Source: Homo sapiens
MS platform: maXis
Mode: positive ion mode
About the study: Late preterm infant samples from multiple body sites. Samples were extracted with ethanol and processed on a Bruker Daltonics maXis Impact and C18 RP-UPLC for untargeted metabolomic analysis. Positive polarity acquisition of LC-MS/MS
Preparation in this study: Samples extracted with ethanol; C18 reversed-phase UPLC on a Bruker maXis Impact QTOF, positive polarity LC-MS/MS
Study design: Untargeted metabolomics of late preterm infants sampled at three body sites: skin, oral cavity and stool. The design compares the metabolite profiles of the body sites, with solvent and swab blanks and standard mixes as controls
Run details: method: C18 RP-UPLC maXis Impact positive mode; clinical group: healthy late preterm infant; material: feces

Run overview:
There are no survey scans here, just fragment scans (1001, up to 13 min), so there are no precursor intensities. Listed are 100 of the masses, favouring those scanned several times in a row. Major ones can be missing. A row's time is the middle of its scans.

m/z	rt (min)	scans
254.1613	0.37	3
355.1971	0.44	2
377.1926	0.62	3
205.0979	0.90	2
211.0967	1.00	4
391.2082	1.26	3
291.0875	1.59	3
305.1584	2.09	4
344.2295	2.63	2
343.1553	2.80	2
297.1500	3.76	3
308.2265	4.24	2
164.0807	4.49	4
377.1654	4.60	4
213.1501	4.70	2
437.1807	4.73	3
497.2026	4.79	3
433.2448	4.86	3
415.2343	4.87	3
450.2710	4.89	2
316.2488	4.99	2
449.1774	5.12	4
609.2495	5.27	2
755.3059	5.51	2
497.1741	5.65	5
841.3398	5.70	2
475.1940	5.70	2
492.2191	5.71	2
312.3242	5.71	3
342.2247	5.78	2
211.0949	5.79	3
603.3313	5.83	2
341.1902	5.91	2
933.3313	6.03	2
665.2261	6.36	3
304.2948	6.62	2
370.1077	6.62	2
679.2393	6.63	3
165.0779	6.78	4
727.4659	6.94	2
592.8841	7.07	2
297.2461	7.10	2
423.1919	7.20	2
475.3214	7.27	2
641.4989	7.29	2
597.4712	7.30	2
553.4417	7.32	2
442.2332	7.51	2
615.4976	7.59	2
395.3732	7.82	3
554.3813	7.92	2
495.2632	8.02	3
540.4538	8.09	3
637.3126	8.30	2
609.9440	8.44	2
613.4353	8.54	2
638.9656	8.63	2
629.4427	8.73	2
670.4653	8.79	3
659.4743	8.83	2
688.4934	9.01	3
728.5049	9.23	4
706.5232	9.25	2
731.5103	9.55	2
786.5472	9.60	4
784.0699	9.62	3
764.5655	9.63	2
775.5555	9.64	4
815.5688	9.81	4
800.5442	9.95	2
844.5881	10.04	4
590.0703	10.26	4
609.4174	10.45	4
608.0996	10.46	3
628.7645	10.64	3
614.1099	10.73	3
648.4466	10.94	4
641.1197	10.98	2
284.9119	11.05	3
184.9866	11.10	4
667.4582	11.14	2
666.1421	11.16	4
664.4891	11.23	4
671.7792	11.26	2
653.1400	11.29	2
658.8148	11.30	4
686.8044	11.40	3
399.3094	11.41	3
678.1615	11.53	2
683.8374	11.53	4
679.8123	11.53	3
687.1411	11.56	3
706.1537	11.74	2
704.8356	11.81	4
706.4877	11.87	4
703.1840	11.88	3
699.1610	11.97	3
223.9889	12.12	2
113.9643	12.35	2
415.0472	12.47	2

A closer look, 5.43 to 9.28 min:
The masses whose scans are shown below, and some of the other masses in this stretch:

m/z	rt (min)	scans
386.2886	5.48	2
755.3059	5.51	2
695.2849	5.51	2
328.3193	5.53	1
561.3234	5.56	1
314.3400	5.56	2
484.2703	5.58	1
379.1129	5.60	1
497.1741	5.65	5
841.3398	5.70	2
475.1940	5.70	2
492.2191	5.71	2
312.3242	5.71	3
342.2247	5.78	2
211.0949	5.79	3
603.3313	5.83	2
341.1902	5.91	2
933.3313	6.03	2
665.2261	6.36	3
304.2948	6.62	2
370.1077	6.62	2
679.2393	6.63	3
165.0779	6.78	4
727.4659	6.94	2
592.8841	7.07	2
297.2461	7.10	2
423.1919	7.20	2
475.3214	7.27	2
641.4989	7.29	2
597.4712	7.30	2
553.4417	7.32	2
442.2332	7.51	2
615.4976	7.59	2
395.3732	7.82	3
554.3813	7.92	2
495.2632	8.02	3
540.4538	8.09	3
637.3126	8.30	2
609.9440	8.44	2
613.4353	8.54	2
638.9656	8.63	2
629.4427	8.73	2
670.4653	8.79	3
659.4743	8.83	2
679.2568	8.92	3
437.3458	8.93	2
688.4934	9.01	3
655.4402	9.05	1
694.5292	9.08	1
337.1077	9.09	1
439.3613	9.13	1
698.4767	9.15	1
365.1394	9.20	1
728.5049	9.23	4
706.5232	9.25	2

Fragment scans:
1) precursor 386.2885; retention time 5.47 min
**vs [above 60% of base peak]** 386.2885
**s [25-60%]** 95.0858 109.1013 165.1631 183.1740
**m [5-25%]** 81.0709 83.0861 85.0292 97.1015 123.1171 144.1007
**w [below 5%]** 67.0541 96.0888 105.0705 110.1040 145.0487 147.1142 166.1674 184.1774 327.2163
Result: Ion C21H40NO5+, likely [M+H]+ of C21H39NO5; structure open. Estimated probability 0.85.
Peak assignments: m/z 67.0541 C5H7+; m/z 81.0709 C6H9+; m/z 83.0861 C6H11+; m/z 85.0292 C4H5O2+; m/z 95.0858 C7H11+; m/z 97.1015 C7H13+; m/z 105.0705 C8H9+; m/z 109.1013 C8H13+; m/z 123.1171 C9H15+; m/z 144.1007 C7H14NO2+; m/z 145.0487 C6H9O4+; m/z 165.1631 C12H21+; m/z 183.1740 C12H23O+; m/z 327.2163 C18H31O5+; m/z 386.2885 C21H40NO5+ precursor

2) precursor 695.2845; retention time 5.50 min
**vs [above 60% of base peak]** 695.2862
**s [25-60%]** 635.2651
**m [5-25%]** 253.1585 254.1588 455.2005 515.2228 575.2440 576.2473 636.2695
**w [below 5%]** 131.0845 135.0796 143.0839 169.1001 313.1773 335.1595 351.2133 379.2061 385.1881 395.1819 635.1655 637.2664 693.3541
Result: Tentative composition C32H48NaO15+. Estimated probability 0.58.
Peak assignments: m/z 313.1773 C18H26NaO3+; m/z 335.1595 C20H24NaO3+; m/z 395.1819 C22H28NaO5+; m/z 515.2228 C26H36NaO9+; m/z 575.2440 C28H40NaO11+; m/z 635.2651 C30H44NaO13+; m/z 695.2862 C32H48NaO15+ precursor

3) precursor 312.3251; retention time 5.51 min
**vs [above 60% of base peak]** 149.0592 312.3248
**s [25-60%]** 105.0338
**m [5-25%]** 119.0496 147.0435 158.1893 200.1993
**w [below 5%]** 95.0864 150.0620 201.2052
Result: Tentative composition C20H42NO+. The call may need more than this one scan.

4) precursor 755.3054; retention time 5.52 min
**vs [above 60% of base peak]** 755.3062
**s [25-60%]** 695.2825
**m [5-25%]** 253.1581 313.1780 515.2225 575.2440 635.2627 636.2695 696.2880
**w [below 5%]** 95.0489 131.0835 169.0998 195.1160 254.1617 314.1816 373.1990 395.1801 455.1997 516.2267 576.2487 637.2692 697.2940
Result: Neutral losses: C2H4O2 to 695.2825, C6H12O6 to 575.2440. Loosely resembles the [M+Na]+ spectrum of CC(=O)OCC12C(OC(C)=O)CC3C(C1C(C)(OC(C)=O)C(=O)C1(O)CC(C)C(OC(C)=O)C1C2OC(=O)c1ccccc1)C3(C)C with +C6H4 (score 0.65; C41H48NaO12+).

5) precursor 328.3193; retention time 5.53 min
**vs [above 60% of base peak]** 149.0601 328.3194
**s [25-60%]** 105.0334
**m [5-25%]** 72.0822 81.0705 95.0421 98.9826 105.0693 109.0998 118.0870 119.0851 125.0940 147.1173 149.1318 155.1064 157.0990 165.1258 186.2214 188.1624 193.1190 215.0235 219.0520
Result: Composition C20H42NO2+; not identified further. This scan alone may not settle the call.

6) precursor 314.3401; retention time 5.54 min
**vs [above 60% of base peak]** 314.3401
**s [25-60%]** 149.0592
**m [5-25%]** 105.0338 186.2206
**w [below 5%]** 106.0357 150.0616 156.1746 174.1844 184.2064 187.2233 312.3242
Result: Tentative composition C20H44NO+. This scan alone may not settle the call.

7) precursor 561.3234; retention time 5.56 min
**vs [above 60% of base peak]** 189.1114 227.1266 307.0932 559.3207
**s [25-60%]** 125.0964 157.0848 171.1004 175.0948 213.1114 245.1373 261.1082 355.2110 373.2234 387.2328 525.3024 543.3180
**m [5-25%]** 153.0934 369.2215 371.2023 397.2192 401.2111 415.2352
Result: Tentative composition C28H49O11+.
Peak assignments: m/z 125.0964 C8H13O+; m/z 153.0934 C9H13O2+; m/z 157.0848 C8H13O3+; m/z 171.1004 C9H15O3+; m/z 189.1114 C9H17O4+; m/z 213.1114 C11H17O4+; m/z 227.1266 C12H19O4+; m/z 245.1373 C12H21O5+; m/z 355.2110 C19H31O6+; m/z 373.2234 C19H33O7+; m/z 397.2192 C21H33O7+; m/z 415.2352 C21H35O8+; m/z 525.3024 C28H45O9+; m/z 543.3180 C28H47O10+

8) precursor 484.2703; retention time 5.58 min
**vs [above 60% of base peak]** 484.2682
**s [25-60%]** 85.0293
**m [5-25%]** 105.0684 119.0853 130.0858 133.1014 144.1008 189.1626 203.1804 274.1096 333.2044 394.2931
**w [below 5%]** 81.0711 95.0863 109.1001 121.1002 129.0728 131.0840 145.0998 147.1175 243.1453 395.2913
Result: Low-mass fragments fit 85.0293 C4H5O2+, 81.0711 C6H9+.

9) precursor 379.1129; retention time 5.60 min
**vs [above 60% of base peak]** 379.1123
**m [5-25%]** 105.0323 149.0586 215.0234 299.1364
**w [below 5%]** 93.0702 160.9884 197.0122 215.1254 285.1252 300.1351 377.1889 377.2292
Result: Tentative composition C20H20NaO6+. This scan alone may not settle the call.

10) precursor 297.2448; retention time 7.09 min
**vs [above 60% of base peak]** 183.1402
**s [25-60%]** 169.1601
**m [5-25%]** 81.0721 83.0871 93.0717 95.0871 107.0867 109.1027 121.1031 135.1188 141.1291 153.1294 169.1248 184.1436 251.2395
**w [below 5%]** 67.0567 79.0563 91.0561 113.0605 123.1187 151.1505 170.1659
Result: Composition C18H33O3+; not identified further. Estimated probability 0.99.
Peak assignments: m/z 81.0721 C6H9+; m/z 83.0871 C6H11+; m/z 91.0561 C7H7+; m/z 93.0717 C7H9+; m/z 95.0871 C7H11+; m/z 107.0867 C8H11+; m/z 109.1027 C8H13+; m/z 113.0605 C6H9O2+; m/z 121.1031 C9H13+; m/z 123.1187 C9H15+; m/z 135.1188 C10H15+; m/z 141.1291 C9H17O+; m/z 151.1505 C11H19+; m/z 153.1294 C10H17O+; m/z 169.1248 C10H17O2+; m/z 169.1601 C11H21O+; m/z 183.1402 C11H19O2+; m/z 251.2395 C17H31O+

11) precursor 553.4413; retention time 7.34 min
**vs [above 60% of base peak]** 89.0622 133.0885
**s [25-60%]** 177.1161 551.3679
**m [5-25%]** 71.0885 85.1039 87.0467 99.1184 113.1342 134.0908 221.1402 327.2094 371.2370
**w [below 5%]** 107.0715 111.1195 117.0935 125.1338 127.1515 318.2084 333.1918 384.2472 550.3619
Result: Composition C28H61N2O8+; not identified further. Another ion of the same compound would help confirm this. Estimated probability 0.91.
Peak assignments: m/z 99.1184 C7H15+; m/z 113.1342 C8H17+; m/z 125.1338 C9H17+; m/z 371.2370 C15H35N2O8+

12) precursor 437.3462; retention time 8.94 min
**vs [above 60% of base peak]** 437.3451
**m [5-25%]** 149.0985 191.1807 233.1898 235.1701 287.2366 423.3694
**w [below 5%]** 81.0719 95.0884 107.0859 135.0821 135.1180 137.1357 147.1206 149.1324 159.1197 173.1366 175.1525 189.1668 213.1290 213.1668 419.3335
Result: Composition C30H45O2+; not identified further. Estimated probability 1.00.
Peak assignments: m/z 81.0719 C6H9+; m/z 107.0859 C8H11+; m/z 135.0821 C9H11O+; m/z 135.1180 C10H15+; m/z 149.0985 C10H13O+; m/z 149.1324 C11H17+; m/z 189.1668 C14H21+; m/z 191.1807 C14H23+; m/z 213.1290 C15H17O+; m/z 213.1668 C16H21+; m/z 233.1898 C16H25O+; m/z 235.1701 C15H23O2+; m/z 287.2366 C20H31O+; m/z 419.3335 C30H43O+; m/z 437.3451 C30H45O2+ precursor

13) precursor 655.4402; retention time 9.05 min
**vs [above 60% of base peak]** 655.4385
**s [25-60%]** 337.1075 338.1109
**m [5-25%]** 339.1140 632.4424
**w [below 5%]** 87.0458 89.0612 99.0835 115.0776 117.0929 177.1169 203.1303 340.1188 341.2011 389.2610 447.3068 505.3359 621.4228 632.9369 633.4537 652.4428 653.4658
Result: Low-mass fragments fit 115.0776 C6H11O2+, 87.0458 C4H7O2+.

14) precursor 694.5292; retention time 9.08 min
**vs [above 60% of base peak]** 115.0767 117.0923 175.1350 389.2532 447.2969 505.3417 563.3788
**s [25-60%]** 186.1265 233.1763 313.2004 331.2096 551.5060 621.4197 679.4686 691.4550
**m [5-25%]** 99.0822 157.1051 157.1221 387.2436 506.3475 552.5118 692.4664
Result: Candidate ion formulas, none certain: C40H72NO8+ 0.18.

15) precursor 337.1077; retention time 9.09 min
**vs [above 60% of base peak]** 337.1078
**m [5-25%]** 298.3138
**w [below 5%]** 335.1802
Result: Tentative composition C18H18NaO5+. This scan alone may not settle the call.

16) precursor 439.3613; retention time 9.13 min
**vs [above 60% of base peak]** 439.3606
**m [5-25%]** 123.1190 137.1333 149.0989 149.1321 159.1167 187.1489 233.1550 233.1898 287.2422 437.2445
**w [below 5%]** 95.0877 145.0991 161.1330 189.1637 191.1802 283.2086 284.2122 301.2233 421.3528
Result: Tentative composition C30H47O2+. Estimated probability 0.55.
Possible structures for C30H46O2 [M+H]+ (probability): CC1CCC2(C)CCC3(C)C(=CC(=O)C4C5(C)CCC(=O)C(C)(C)C5CCC43C)C2C1C, p=0.10; Olean-12-ene-3,11-dione, CC1(C)CCC2(C)CCC3(C)C(=CC(=O)C4C5(C)CCC(=O)C(C)(C)C5CCC43C)C2C1, p=0.03; other, p=0.87
Peak assignments: m/z 95.0877 C7H11+; m/z 123.1190 C9H15+; m/z 137.1333 C10H17+; m/z 149.1321 C11H17+; m/z 159.1167 C12H15+; m/z 161.1330 C12H17+; m/z 187.1489 C14H19+; m/z 189.1637 C14H21+; m/z 191.1802 C14H23+; m/z 233.1550 C15H21O2+; m/z 233.1898 C16H25O+; m/z 283.2086 C20H27O+; m/z 421.3528 C30H45O+; m/z 439.3606 C30H47O2+ precursor

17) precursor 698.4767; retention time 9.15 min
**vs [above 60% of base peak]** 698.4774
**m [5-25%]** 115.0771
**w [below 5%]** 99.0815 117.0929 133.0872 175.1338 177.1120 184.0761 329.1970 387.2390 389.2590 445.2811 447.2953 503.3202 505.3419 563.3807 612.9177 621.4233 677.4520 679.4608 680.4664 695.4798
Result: A weak lead: PC 30:4, C38H68NO8P, [M+H]+. Estimated probability 0.57.
Peak assignments: m/z 99.0815 C6H11O+; m/z 115.0771 C6H11O2+; m/z 117.0929 C6H13O2+; m/z 175.1338 C9H19O3+; m/z 503.3202 C26H48O7P+; m/z 680.4664 C38H67NO7P+; m/z 698.4774 C38H69NO8P+ precursor

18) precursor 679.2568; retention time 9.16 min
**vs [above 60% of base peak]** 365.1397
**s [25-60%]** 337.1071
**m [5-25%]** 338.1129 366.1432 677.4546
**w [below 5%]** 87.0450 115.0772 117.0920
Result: Candidate ion formulas, none certain: C33H43O15+ 0.17; C40H39O10+ 0.09; C31H44NaO15+ 0.09.

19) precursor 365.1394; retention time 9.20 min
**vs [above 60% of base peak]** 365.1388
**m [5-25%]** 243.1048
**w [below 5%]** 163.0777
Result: Tentative composition C20H22NaO5+. This scan alone may not settle the call. Estimated probability 0.86.
Possible structures for C20H22O5 [M+Na]+ (probability): 2-(2-benzoyloxypropoxy)propyl benzoate, CC(COC(=O)c1ccccc1)OCC(C)OC(=O)c1ccccc1, p=0.22; 3-(3-benzoyloxypropoxy)propyl benzoate, O=C(OCCCOCCCOC(=O)c1ccccc1)c1ccccc1, p=0.12; [2,2-bis(hydroxymethyl)-5-oxo-5-phenylpentyl] benzoate, O=C(CCC(CO)(CO)COC(=O)c1ccccc1)c1ccccc1, p=0.08; other, p=0.58
Peak assignments: m/z 163.0777 C10H11O2+; m/z 243.1048 C15H15O3+; m/z 365.1388 C20H22NaO5+ precursor

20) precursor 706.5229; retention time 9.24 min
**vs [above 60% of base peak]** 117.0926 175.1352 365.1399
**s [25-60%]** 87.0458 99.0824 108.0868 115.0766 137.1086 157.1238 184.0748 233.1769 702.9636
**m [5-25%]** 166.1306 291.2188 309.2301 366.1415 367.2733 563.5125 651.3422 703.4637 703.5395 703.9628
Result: Low-mass fragments fit 137.1086 C8H13N2+, 87.0458 C4H7O2+.

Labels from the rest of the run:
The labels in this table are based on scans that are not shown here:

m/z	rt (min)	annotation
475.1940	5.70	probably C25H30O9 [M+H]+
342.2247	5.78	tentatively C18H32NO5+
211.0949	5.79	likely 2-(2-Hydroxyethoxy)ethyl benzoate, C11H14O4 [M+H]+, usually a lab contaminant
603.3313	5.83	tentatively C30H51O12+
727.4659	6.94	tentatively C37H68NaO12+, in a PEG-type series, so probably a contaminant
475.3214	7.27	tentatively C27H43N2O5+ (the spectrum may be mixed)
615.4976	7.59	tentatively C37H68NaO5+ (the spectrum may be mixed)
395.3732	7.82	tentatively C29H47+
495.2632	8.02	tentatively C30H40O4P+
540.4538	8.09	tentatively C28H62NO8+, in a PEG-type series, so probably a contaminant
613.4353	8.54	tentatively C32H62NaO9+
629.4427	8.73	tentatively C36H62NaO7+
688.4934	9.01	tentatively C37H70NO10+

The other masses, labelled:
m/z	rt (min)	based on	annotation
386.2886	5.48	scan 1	probably C21H39NO5 [M+H]+
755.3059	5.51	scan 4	not assigned
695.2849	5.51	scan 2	tentatively C32H48NaO15+
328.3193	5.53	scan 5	probably C20H42NO2+
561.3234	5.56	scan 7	tentatively C28H49O11+
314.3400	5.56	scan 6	tentatively C20H44NO+
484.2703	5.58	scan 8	not assigned
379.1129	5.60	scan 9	tentatively C20H20NaO6+
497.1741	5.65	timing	probably [M+Na]+ of the molecule that gives 475.1940 (C25H30O9)
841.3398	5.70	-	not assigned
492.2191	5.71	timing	probably [M+NH4]+ of the molecule that gives 475.1940 (C25H30O9)
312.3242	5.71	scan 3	tentatively C20H42NO+
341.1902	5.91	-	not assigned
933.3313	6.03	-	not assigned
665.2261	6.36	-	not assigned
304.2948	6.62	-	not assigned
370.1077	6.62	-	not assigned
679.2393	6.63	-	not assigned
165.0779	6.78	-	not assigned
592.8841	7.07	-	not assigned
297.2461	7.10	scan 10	C18H33O3+
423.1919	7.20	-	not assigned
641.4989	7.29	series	likely an ethoxylated polymer, in a series with steps of C2H4O
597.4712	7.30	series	likely an ethoxylated polymer, in a series with steps of C2H4O
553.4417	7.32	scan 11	probably C28H61N2O8+
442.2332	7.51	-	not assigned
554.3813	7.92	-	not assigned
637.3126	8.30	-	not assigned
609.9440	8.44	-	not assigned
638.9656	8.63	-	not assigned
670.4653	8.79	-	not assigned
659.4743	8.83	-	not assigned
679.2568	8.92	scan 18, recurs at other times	not assigned (perhaps background, or a peak's tail)
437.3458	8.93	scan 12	C30H45O2+
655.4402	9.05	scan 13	not assigned
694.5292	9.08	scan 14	not assigned
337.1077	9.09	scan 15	tentatively C18H18NaO5+
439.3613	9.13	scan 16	tentatively C30H47O2+
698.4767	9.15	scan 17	tentatively PC 30:4, C38H68NO8P [M+H]+
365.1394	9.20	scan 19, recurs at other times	tentatively C20H22NaO5+ (perhaps background, or a peak's tail)
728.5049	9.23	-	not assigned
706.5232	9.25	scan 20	not assigned

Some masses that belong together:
- At 5.70 min, 3 masses probably come from one molecule, C25H30O9: 475.1940 [M+H]+, 497.1741 [M+Na]+ and 492.2191 [M+NH4]+.